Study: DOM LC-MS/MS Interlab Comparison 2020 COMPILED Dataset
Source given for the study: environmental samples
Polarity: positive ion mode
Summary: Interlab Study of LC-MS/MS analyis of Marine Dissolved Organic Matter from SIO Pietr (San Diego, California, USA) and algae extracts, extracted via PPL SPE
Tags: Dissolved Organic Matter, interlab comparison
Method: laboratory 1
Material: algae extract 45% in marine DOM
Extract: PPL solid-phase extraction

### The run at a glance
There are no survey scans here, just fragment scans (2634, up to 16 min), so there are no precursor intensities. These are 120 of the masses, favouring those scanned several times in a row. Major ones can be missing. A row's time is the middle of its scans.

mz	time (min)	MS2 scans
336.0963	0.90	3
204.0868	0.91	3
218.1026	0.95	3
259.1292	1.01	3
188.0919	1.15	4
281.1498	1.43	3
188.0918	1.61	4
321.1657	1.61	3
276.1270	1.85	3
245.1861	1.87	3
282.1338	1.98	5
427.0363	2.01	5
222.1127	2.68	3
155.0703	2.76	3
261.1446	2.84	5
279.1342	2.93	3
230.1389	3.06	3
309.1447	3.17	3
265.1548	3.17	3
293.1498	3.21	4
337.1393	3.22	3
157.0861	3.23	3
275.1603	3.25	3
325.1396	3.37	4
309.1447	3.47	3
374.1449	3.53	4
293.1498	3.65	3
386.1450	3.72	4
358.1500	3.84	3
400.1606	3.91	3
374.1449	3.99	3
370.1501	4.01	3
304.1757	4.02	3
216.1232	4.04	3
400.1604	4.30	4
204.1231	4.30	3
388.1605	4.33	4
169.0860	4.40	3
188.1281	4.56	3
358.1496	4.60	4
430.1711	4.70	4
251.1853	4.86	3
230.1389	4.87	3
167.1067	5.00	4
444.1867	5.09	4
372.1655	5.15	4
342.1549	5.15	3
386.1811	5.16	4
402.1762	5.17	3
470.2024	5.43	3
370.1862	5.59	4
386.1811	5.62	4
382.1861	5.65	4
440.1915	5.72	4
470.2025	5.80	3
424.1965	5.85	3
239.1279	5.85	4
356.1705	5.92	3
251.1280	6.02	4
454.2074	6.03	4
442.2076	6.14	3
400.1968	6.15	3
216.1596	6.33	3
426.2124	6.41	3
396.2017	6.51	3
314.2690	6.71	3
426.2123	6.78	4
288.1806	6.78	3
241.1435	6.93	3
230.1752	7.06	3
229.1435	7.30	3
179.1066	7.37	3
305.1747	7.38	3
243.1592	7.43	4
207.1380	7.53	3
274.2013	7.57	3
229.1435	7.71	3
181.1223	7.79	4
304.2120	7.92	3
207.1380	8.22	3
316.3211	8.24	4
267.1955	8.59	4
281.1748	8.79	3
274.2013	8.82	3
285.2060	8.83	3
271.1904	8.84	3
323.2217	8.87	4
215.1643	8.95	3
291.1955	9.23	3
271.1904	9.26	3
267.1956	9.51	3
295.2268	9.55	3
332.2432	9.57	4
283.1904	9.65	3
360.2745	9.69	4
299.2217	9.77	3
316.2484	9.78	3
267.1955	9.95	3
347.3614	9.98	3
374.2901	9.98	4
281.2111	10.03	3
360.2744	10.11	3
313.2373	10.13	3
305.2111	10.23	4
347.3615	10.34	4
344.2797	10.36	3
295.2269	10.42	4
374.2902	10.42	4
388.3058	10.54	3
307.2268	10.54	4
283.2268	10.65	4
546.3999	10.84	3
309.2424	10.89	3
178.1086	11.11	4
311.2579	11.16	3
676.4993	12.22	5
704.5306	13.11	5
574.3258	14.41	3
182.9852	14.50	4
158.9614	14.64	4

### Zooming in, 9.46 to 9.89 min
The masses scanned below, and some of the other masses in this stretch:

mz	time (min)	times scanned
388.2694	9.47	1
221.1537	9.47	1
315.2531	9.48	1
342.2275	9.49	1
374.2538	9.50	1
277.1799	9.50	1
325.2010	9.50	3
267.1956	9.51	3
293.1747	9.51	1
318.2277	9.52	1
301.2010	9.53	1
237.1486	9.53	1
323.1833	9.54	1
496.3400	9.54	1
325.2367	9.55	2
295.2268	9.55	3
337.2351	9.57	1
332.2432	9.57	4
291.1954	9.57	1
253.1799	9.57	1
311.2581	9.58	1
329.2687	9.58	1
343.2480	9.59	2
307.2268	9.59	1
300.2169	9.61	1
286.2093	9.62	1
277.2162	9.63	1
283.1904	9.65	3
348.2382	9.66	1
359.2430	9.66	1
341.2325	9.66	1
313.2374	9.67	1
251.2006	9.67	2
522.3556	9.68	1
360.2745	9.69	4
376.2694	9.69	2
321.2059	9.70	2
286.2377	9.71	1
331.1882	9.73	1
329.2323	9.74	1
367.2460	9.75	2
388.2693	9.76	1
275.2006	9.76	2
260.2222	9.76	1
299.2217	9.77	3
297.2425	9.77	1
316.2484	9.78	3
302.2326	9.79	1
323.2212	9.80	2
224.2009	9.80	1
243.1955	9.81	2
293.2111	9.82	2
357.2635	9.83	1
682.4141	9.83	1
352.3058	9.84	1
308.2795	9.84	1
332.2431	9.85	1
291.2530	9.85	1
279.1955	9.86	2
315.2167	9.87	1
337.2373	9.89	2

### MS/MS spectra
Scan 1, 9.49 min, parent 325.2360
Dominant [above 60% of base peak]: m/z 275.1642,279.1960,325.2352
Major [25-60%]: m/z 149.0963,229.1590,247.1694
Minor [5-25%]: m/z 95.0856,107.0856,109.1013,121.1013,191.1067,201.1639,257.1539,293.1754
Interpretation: By mass alone: 149.0963 C10H13O+, 109.1013 C8H13+, 107.0856 C8H11+, 95.0856 C7H11+.

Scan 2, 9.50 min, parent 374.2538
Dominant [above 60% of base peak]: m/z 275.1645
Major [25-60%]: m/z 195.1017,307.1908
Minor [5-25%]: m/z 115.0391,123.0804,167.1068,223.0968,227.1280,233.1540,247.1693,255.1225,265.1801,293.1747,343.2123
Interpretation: C19H36NO6+; most likely C19H32O6 as [M+NH4]+. No structure assigned.
Peaks: 343.2123 C18H31O6+ (loss of CH5N); 307.1908 C18H27O4+; 293.1747 C17H25O4+; 275.1645 C17H23O3+; 265.1801 C16H25O3+; 247.1693 C16H23O2+; 227.1280 C12H19O4+; 195.1017 C11H15O3+; 167.1068 C10H15O2+; 123.0804 C8H11O+; 115.0391 C5H7O3+

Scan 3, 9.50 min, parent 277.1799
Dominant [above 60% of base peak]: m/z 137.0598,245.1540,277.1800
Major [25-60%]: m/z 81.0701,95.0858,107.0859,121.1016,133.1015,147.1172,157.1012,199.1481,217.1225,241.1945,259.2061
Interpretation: Ion formula C17H25O3+; adduct and structure open.
Peaks: 277.1800 C17H25O3+ (precursor); 245.1540 C16H21O2+ (loss of CH4O); 217.1225 C14H17O2+ (loss of C3H8O); 199.1481 C15H19+ (loss of C2H6O3); 157.1012 C12H13+; 147.1172 C11H15+; 137.0598 C8H9O2+; 133.1015 C10H13+; 107.0859 C8H11+; 95.0858 C7H11+; 81.0701 C6H9+

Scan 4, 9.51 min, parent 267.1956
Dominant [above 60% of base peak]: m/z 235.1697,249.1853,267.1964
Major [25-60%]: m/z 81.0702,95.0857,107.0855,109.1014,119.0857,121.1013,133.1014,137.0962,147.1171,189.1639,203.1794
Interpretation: Ion formula C16H27O3+; adduct and structure open.
Peaks: 267.1964 C16H27O3+ (precursor); 249.1853 C16H25O2+ (loss of H2O); 235.1697 C15H23O2+ (loss of CH4O); 203.1794 C15H23+ (loss of CH2O2 + H2O); 189.1639 C14H21+ (loss of C2H6O3); 147.1171 C11H15+; 137.0962 C9H13O+; 133.1014 C10H13+; 119.0857 C9H11+; 109.1014 C8H13+; 107.0855 C8H11+; 95.0857 C7H11+; 81.0702 C6H9+
Chance of each structure for C16H26O3 [M+H]+: COC(=O)C=C(C)CCC=C(C)CCC1OC1(C)C, p=0.08; something else, p=0.92

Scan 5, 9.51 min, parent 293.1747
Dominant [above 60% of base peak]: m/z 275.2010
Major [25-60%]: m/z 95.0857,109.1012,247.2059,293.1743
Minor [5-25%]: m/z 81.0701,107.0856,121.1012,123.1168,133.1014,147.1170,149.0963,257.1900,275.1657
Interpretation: Ion formula C17H25O4+; adduct and structure open.
Peaks: 293.1743 C17H25O4+ (precursor); 149.0963 C10H13O+; 147.1170 C11H15+; 133.1014 C10H13+; 123.1168 C9H15+; 109.1012 C8H13+; 107.0856 C8H11+; 95.0857 C7H11+; 81.0701 C6H9+

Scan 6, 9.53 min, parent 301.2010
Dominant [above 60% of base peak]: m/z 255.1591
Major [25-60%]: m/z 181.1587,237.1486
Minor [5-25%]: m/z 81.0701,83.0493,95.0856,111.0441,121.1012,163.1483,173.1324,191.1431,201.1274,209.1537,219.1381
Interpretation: C16H29O5+; most likely C16H28O5 as [M+H]+. No structure assigned.
Peaks: 255.1591 C14H23O4+ (loss of C2H6O); 237.1486 C14H21O3+; 219.1381 C14H19O2+; 209.1537 C13H21O2+ (loss of C3H8O3); 201.1274 C14H17O+; 191.1431 C13H19O+; 181.1587 C12H21O+; 173.1324 C13H17+; 163.1483 C12H19+; 111.0441 C6H7O2+; 95.0856 C7H11+; 83.0493 C5H7O+; 81.0701 C6H9+

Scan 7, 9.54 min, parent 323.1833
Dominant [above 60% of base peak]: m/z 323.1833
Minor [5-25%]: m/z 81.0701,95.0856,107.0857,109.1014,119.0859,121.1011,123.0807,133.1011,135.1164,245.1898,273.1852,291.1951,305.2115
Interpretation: Best ion formula, uncertain: C16H28NaO5+. This ion alone may not settle the call.
Peaks: 323.1833 C16H28NaO5+ (precursor); 135.1164 C10H15+; 133.1011 C10H13+; 123.0807 C8H11O+; 119.0859 C9H11+; 109.1014 C8H13+; 107.0857 C8H11+; 95.0856 C7H11+; 81.0701 C6H9+

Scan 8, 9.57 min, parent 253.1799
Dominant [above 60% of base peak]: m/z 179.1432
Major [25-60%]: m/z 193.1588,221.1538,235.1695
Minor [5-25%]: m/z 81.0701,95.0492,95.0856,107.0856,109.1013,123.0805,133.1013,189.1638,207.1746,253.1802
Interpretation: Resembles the [M+H]+ spectrum of Methyl jasmonate (CCC=CCC1C(=O)CCC1CC(=O)OC, m/z 225.1485); the precursor differs by +C2H4. Ion C15H25O3+, neutral C15H24O3. The scaffold is a hypothesis.
Peaks: 253.1802 C15H25O3+ (precursor); 235.1695 C15H23O2+ (loss of H2O); 221.1538 C14H21O2+ (loss of CH4O); 193.1588 C13H21O+ (loss of C2H4O2); 189.1638 C14H21+ (loss of CH2O2 + H2O); 179.1432 C12H19O+ (loss of C3H6O2); 133.1013 C10H13+; 123.0805 C8H11O+; 109.1013 C8H13+; 107.0856 C8H11+; 95.0856 C7H11+; 95.0492 C6H7O+; 81.0701 C6H9+

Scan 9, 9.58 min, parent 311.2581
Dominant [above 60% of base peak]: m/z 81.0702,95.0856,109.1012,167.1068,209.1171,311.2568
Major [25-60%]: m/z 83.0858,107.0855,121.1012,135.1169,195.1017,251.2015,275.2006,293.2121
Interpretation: Ion formula C19H35O3+; adduct and structure open.
Peaks: 311.2568 C19H35O3+ (precursor); 251.2015 C16H27O2+ (loss of C3H8O); 167.1068 C10H15O2+; 135.1169 C10H15+; 109.1012 C8H13+; 107.0855 C8H11+; 95.0856 C7H11+; 83.0858 C6H11+; 81.0702 C6H9+

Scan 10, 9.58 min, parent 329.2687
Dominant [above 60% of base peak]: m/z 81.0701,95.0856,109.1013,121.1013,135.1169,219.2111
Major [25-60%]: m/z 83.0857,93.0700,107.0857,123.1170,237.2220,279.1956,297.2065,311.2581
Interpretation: Ion formula C19H37O4+; adduct and structure open. Likely class: Glycerolipids.
Peaks: 311.2581 C19H35O3+ (loss of H2O); 237.2220 C16H29O+ (loss of C3H8O3); 219.2111 C16H27+; 135.1169 C10H15+; 123.1170 C9H15+; 109.1013 C8H13+; 107.0857 C8H11+; 95.0856 C7H11+; 93.0700 C7H9+; 83.0857 C6H11+; 81.0701 C6H9+

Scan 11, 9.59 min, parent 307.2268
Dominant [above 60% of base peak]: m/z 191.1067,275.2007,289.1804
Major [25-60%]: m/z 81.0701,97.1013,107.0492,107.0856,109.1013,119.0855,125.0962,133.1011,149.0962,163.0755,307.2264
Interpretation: Ion formula C19H31O3+; adduct and structure open. This scan alone may not settle the call.
Peaks: 307.2264 C19H31O3+ (precursor); 275.2007 C18H27O2+ (loss of CH4O); 191.1067 C12H15O2+; 163.0755 C10H11O2+; 149.0962 C10H13O+; 133.1011 C10H13+; 125.0962 C8H13O+; 119.0855 C9H11+; 109.1013 C8H13+; 107.0856 C8H11+; 107.0492 C7H7O+; 97.1013 C7H13+; 81.0701 C6H9+

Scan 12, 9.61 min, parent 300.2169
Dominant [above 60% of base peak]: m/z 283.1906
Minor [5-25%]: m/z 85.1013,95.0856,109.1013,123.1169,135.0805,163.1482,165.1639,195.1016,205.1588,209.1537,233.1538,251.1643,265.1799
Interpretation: C16H30NO4+; most likely C16H26O4 as [M+NH4]+. No structure assigned.
Peaks: 283.1906 C16H27O4+ (loss of NH3); 265.1799 C16H25O3+ (loss of H2O + NH3); 251.1643 C15H23O3+; 233.1538 C15H21O2+; 209.1537 C13H21O2+ (loss of C3H9NO2); 205.1588 C14H21O+; 165.1639 C12H21+; 163.1482 C12H19+; 135.0805 C9H11O+; 123.1169 C9H15+; 109.1013 C8H13+; 95.0856 C7H11+; 85.1013 C6H13+

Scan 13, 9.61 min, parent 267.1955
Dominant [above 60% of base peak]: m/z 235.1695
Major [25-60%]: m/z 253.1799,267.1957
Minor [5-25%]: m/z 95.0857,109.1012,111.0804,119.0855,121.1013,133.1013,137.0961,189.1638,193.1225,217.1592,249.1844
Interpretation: Ion formula C16H27O3+; adduct and structure open.
Peaks: 267.1957 C16H27O3+ (precursor); 253.1799 C15H25O3+ (loss of CH2); 249.1844 C16H25O2+ (loss of H2O); 235.1695 C15H23O2+ (loss of CH4O); 217.1592 C15H21O+; 193.1225 C12H17O2+ (loss of C4H10O); 189.1638 C14H21+ (loss of C2H6O3); 137.0961 C9H13O+; 133.1013 C10H13+; 119.0855 C9H11+; 111.0804 C7H11O+; 109.1012 C8H13+; 95.0857 C7H11+

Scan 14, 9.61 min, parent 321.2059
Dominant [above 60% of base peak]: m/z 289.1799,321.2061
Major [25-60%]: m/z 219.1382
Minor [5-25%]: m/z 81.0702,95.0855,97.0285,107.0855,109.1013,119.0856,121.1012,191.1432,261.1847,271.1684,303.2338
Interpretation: Ion formula C19H29O4+; adduct and structure open.
Peaks: 321.2061 C19H29O4+ (precursor); 289.1799 C18H25O3+ (loss of CH4O); 261.1847 C17H25O2+ (loss of C2H4O2); 219.1382 C14H19O2+; 191.1432 C13H19O+; 119.0856 C9H11+; 109.1013 C8H13+; 107.0855 C8H11+; 97.0285 C5H5O2+; 95.0855 C7H11+; 81.0702 C6H9+

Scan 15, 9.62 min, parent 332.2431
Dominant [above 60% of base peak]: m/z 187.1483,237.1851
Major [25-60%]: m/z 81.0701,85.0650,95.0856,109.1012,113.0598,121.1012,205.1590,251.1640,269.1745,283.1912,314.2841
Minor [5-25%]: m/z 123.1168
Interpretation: C17H34NO5+; most likely C17H30O5 as [M+NH4]+. No structure assigned.
Peaks: 283.1912 C16H27O4+; 269.1745 C15H25O4+; 251.1640 C15H23O3+; 237.1851 C15H25O2+; 205.1590 C14H21O+; 187.1483 C14H19+; 123.1168 C9H15+; 113.0598 C6H9O2+; 109.1012 C8H13+; 95.0856 C7H11+; 85.0650 C5H9O+; 81.0701 C6H9+

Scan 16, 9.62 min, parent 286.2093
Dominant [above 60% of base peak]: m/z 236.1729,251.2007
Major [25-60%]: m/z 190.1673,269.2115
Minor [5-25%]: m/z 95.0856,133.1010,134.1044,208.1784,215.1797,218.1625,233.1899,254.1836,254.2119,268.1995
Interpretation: Precursor loses H2O to 268.1995, CH4O to 254.1836.

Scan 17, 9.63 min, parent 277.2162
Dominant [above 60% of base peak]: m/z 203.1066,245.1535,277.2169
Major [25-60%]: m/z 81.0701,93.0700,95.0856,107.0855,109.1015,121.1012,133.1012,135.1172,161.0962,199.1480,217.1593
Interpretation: Ion formula C18H29O2+; adduct and structure open.
Peaks: 277.2169 C18H29O2+ (precursor); 217.1593 C15H21O+ (loss of C3H8O); 199.1480 C15H19+; 161.0962 C11H13O+; 135.1172 C10H15+; 133.1012 C10H13+; 109.1015 C8H13+; 107.0855 C8H11+; 95.0856 C7H11+; 93.0700 C7H9+; 81.0701 C6H9+

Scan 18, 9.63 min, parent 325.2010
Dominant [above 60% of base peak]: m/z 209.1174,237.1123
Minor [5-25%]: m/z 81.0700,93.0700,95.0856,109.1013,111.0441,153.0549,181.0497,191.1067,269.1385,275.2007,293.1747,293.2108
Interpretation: Best ion formula, uncertain: C18H29O5+.
Peaks: 293.1747 C17H25O4+ (loss of CH4O); 269.1385 C14H21O5+ (loss of C4H8); 237.1123 C13H17O4+ (loss of C5H12O); 209.1174 C12H17O3+; 191.1067 C12H15O2+; 181.0497 C9H9O4+; 153.0549 C8H9O3+; 111.0441 C6H7O2+; 109.1013 C8H13+; 95.0856 C7H11+; 93.0700 C7H9+; 81.0700 C6H9+

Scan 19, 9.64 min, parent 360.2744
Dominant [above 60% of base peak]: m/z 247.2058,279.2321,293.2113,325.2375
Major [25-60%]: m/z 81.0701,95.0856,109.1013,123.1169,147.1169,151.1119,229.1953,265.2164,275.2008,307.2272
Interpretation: Ion formula C19H38NO5+; adduct and structure open.
Peaks: 325.2375 C19H33O4+ (loss of H2O + NH3); 307.2272 C19H31O3+ (loss of 2 H2O + NH3); 293.2113 C18H29O3+; 279.2321 C18H31O2+; 275.2008 C18H27O2+; 265.2164 C17H29O2+; 247.2058 C17H27O+; 229.1953 C17H25+; 151.1119 C10H15O+; 147.1169 C11H15+; 123.1169 C9H15+; 109.1013 C8H13+; 95.0856 C7H11+; 81.0701 C6H9+

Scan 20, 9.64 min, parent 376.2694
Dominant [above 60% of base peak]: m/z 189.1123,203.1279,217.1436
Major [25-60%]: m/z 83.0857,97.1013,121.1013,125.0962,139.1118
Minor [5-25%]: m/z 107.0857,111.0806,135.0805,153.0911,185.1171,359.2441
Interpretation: C19H38NO6+; most likely C19H34O6 as [M+NH4]+. No structure assigned.
Peaks: 359.2441 C19H35O6+ (loss of NH3); 217.1436 C11H21O4+; 203.1279 C10H19O4+; 189.1123 C9H17O4+; 185.1171 C10H17O3+; 153.0911 C9H13O2+; 139.1118 C9H15O+; 135.0805 C9H11O+; 125.0962 C8H13O+; 111.0806 C7H11O+; 107.0857 C8H11+; 97.1013 C7H13+; 83.0857 C6H11+

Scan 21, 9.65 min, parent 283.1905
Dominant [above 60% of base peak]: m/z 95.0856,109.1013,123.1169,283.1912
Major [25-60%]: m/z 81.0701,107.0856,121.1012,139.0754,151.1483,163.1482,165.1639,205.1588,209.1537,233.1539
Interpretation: Appears at about the same time as scan 12, and together they fit one molecule, C16H26O4, as [M+NH4]+ there and [M+H]+ here. So this ion is probably C16H27O4+.
Peaks: 283.1912 C16H27O4+ (precursor); 233.1539 C15H21O2+; 209.1537 C13H21O2+ (loss of C3H6O2); 205.1588 C14H21O+ (loss of C2H6O3); 165.1639 C12H21+; 163.1482 C12H19+; 151.1483 C11H19+; 139.0754 C8H11O2+; 123.1169 C9H15+; 109.1013 C8H13+; 107.0856 C8H11+; 95.0856 C7H11+; 81.0701 C6H9+

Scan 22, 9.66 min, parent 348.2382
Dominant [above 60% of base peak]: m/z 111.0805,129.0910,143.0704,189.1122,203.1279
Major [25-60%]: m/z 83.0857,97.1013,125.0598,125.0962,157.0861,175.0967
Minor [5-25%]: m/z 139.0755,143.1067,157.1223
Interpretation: Ion formula C17H34NO6+; adduct and structure open.
Peaks: 203.1279 C10H19O4+; 189.1122 C9H17O4+; 175.0967 C8H15O4+; 157.1223 C9H17O2+; 157.0861 C8H13O3+; 143.1067 C8H15O2+; 143.0704 C7H11O3+; 139.0755 C8H11O2+; 129.0910 C7H13O2+; 125.0962 C8H13O+; 125.0598 C7H9O2+; 111.0805 C7H11O+; 97.1013 C7H13+; 83.0857 C6H11+

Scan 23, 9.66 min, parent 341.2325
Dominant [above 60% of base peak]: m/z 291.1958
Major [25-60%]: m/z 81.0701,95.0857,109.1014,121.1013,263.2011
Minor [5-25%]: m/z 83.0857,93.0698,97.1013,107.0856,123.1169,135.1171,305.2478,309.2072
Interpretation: Elutes with scan 20, and the two masses fit one molecule, C19H34O6, as [M+NH4]+ there and [M+H-H2O]+ here. That would make the ion C19H33O5+.
Peaks: 309.2072 C18H29O4+ (loss of CH4O); 291.1958 C18H27O3+; 263.2011 C17H27O2+ (loss of C2H6O3); 135.1171 C10H15+; 123.1169 C9H15+; 109.1014 C8H13+; 107.0856 C8H11+; 97.1013 C7H13+; 95.0857 C7H11+; 93.0698 C7H9+; 83.0857 C6H11+; 81.0701 C6H9+

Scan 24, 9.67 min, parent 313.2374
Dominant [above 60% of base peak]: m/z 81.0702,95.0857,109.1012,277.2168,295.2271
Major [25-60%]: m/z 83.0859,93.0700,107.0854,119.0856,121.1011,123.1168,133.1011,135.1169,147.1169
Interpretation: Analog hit: FA 18:2;O3 | [M+H-H2O]+ | delta +2.0157 | +H2. That gives C18H33O4+. The link is tentative.
Peaks: 295.2271 C18H31O3+ (loss of H2O); 277.2168 C18H29O2+ (loss of 2 H2O); 147.1169 C11H15+; 135.1169 C10H15+; 133.1011 C10H13+; 123.1168 C9H15+; 119.0856 C9H11+; 109.1012 C8H13+; 107.0854 C8H11+; 95.0857 C7H11+; 93.0700 C7H9+; 83.0859 C6H11+; 81.0702 C6H9+

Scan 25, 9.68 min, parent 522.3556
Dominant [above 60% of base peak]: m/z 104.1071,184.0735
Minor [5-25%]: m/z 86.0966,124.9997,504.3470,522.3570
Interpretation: lysophosphatidylcholine; LPC 18:1; C26H52NO7P; [M+H]+.
Peaks: 522.3570 C26H53NO7P+ (precursor); 184.0735 C5H15NO4P+; 124.9997 C2H6O4P+; 104.1071 C5H14NO+; 86.0966 C5H12N+

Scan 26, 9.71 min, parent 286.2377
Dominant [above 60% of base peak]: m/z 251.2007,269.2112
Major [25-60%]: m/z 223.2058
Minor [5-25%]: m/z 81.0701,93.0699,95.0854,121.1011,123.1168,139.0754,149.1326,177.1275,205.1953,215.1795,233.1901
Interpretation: Ion formula C16H32NO3+; adduct and structure open.
Peaks: 269.2112 C16H29O3+ (loss of NH3); 251.2007 C16H27O2+ (loss of H2O + NH3); 233.1901 C16H25O+ (loss of 2 H2O + NH3); 223.2058 C15H27O+ (loss of CH5NO2); 215.1795 C16H23+; 205.1953 C15H25+; 149.1326 C11H17+; 139.0754 C8H11O2+; 123.1168 C9H15+; 95.0854 C7H11+; 93.0699 C7H9+; 81.0701 C6H9+

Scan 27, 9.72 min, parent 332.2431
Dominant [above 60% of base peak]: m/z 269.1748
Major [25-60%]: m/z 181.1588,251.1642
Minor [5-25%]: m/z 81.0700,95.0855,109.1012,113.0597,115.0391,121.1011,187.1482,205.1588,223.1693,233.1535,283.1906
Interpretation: C17H34NO5+; most likely C17H30O5 as [M+NH4]+. No structure assigned.
Peaks: 283.1906 C16H27O4+; 269.1748 C15H25O4+; 251.1642 C15H23O3+; 233.1535 C15H21O2+; 223.1693 C14H23O2+; 205.1588 C14H21O+; 187.1482 C14H19+; 181.1588 C12H21O+; 115.0391 C5H7O3+; 113.0597 C6H9O2+; 109.1012 C8H13+; 95.0855 C7H11+; 81.0700 C6H9+

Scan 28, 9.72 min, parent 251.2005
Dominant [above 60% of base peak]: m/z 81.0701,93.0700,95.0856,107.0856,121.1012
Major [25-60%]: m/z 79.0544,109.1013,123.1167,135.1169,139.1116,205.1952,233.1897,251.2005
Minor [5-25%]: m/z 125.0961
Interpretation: Ion formula C16H27O2+; adduct and structure open.
Peaks: 251.2005 C16H27O2+ (precursor); 233.1897 C16H25O+ (loss of H2O); 205.1952 C15H25+ (loss of CH2O2); 139.1116 C9H15O+; 135.1169 C10H15+; 125.0961 C8H13O+; 123.1167 C9H15+; 109.1013 C8H13+; 107.0856 C8H11+; 95.0856 C7H11+; 93.0700 C7H9+; 81.0701 C6H9+; 79.0544 C6H7+

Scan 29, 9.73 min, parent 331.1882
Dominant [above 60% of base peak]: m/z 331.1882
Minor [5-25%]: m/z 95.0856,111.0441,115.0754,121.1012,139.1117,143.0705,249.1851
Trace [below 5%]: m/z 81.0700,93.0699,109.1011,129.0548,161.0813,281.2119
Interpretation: Ion formula C18H28NaO4+; adduct and structure open. This ion alone may not settle the call.
Peaks: 331.1882 C18H28NaO4+ (precursor); 249.1851 C16H25O2+ (loss of C2H3NaO2); 161.0813 C7H13O4+; 143.0705 C7H11O3+; 139.1117 C9H15O+; 129.0548 C6H9O3+; 115.0754 C6H11O2+; 111.0441 C6H7O2+; 109.1011 C8H13+; 95.0856 C7H11+; 93.0699 C7H9+; 81.0700 C6H9+

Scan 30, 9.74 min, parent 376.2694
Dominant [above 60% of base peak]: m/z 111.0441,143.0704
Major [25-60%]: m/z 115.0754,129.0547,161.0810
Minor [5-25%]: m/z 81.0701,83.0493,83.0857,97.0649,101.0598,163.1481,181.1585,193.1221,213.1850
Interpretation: C19H38NO6+; most likely C19H34O6 as [M+NH4]+. No structure assigned. Likely class: Fatty Acyls.
Peaks: 213.1850 C13H25O2+; 193.1221 C12H17O2+; 181.1585 C12H21O+; 163.1481 C12H19+; 161.0810 C7H13O4+; 143.0704 C7H11O3+; 129.0547 C6H9O3+; 115.0754 C6H11O2+; 111.0441 C6H7O2+; 101.0598 C5H9O2+; 97.0649 C6H9O+; 83.0857 C6H11+; 83.0493 C5H7O+; 81.0701 C6H9+

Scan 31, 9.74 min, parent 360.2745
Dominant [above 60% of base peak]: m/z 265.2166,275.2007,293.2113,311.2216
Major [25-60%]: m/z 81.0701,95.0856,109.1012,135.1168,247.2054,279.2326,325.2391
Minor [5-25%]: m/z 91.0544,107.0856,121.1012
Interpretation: C19H38NO5+; most likely C19H34O5 as [M+NH4]+. No structure assigned.
Peaks: 311.2216 C18H31O4+; 293.2113 C18H29O3+; 279.2326 C18H31O2+; 275.2007 C18H27O2+; 265.2166 C17H29O2+; 247.2054 C17H27O+; 135.1168 C10H15+; 109.1012 C8H13+; 107.0856 C8H11+; 95.0856 C7H11+; 91.0544 C7H7+; 81.0701 C6H9+

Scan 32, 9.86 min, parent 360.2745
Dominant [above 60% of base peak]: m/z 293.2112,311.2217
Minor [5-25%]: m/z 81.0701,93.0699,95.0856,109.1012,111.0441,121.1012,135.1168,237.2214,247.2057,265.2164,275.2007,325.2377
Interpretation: Ion formula C19H38NO5+; adduct and structure open.
Peaks: 325.2377 C19H33O4+ (loss of H2O + NH3); 311.2217 C18H31O4+; 293.2112 C18H29O3+; 275.2007 C18H27O2+; 265.2164 C17H29O2+; 247.2057 C17H27O+; 237.2214 C16H29O+; 135.1168 C10H15+; 111.0441 C6H7O2+; 109.1012 C8H13+; 95.0856 C7H11+; 93.0699 C7H9+; 81.0701 C6H9+

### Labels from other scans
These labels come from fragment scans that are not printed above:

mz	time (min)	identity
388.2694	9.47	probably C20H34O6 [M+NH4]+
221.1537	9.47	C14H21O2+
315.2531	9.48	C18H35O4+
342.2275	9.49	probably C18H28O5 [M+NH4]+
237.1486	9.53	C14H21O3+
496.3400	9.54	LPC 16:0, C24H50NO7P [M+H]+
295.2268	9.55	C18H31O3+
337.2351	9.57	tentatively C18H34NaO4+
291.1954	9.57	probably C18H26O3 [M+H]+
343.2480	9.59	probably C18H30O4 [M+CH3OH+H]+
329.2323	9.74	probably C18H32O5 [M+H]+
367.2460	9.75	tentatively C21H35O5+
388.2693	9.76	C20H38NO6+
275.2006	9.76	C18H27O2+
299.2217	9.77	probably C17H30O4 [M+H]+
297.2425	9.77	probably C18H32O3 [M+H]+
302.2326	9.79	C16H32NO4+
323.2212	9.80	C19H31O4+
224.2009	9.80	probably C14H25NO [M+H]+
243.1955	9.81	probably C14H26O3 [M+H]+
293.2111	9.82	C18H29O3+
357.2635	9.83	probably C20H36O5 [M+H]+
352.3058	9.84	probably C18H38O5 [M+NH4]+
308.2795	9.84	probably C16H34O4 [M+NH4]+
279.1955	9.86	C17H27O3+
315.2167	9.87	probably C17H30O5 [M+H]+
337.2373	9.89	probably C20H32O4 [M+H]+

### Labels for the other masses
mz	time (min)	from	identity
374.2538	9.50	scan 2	probably C19H32O6 [M+NH4]+
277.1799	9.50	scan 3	C17H25O3+
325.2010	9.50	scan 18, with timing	probably [M+H]+ of the molecule that gives 342.2275 (C18H28O5)
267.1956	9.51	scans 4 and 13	C16H27O3+
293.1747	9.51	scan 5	C17H25O4+
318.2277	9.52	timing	probably [M+NH4]+ of the molecule that gives 301.2010 (C16H28O5)
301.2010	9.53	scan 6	probably C16H28O5 [M+H]+
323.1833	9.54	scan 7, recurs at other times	tentatively C16H28NaO5+ (perhaps background, or a peak's tail)
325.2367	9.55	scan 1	not assigned
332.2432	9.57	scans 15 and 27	probably C17H30O5 [M+NH4]+
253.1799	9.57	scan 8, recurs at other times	probably C15H24O3 [M+H]+ (perhaps background, or a peak's tail)
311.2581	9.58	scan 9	C19H35O3+
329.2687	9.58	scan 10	C19H37O4+
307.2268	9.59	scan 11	probably C19H31O3+
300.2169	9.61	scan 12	probably C16H26O4 [M+NH4]+
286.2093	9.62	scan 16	not assigned
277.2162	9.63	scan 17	C18H29O2+
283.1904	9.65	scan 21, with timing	probably [M+H]+ of the molecule that gives 300.2169 (C16H26O4)
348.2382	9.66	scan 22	C17H34NO6+
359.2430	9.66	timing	probably [M+H]+ of the molecule that gives 376.2694 (C19H34O6)
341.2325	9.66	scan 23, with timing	probably [M+H-H2O]+ of the molecule that gives 376.2694 (C19H34O6)
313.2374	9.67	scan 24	C18H33O4+
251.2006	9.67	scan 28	C16H27O2+
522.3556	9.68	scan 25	LPC 18:1, C26H52NO7P [M+H]+
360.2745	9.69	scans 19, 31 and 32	probably C19H34O5 [M+NH4]+
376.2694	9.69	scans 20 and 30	probably C19H34O6 [M+NH4]+
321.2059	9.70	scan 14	C19H29O4+
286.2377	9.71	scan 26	C16H32NO3+
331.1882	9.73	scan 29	probably C18H28NaO4+
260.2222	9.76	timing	probably [M+NH4]+ of the molecule that gives 243.1955 (C14H26O3)
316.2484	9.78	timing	probably [M+NH4]+ of the molecule that gives 299.2217 (C17H30O4)
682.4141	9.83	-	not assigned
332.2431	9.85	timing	probably [M+NH4]+ of the molecule that gives 315.2167 (C17H30O5)
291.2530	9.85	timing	probably [M+H]+ of the molecule that gives 308.2795 (C16H34O4)

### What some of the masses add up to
- At 9.49 min, 2 masses probably come from one molecule, C18H28O5: 342.2275 [M+NH4]+ and 325.2010 [M+H]+.
- At 9.53 min, 2 masses probably come from one molecule, C16H28O5: 301.2010 [M+H]+ and 318.2277 [M+NH4]+.
- At 9.61 min, 2 masses probably come from one molecule, C16H26O4: 300.2169 [M+NH4]+ and 283.1904 [M+H]+.
- At 9.69 min, 3 masses probably come from one molecule, C19H34O6: 376.2694 [M+NH4]+, 359.2430 [M+H]+ and 341.2325 [M+H-H2O]+.
- At 9.77 min, 2 masses probably come from one molecule, C17H30O4: 299.2217 [M+H]+ and 316.2484 [M+NH4]+.
- At 9.81 min, 2 masses probably come from one molecule, C14H26O3: 243.1955 [M+H]+ and 260.2222 [M+NH4]+.
- At 9.84 min, 2 masses probably come from one molecule, C16H34O4: 308.2795 [M+NH4]+ and 291.2530 [M+H]+.
- At 9.87 min, 2 masses probably come from one molecule, C17H30O5: 315.2167 [M+H]+ and 332.2431 [M+NH4]+.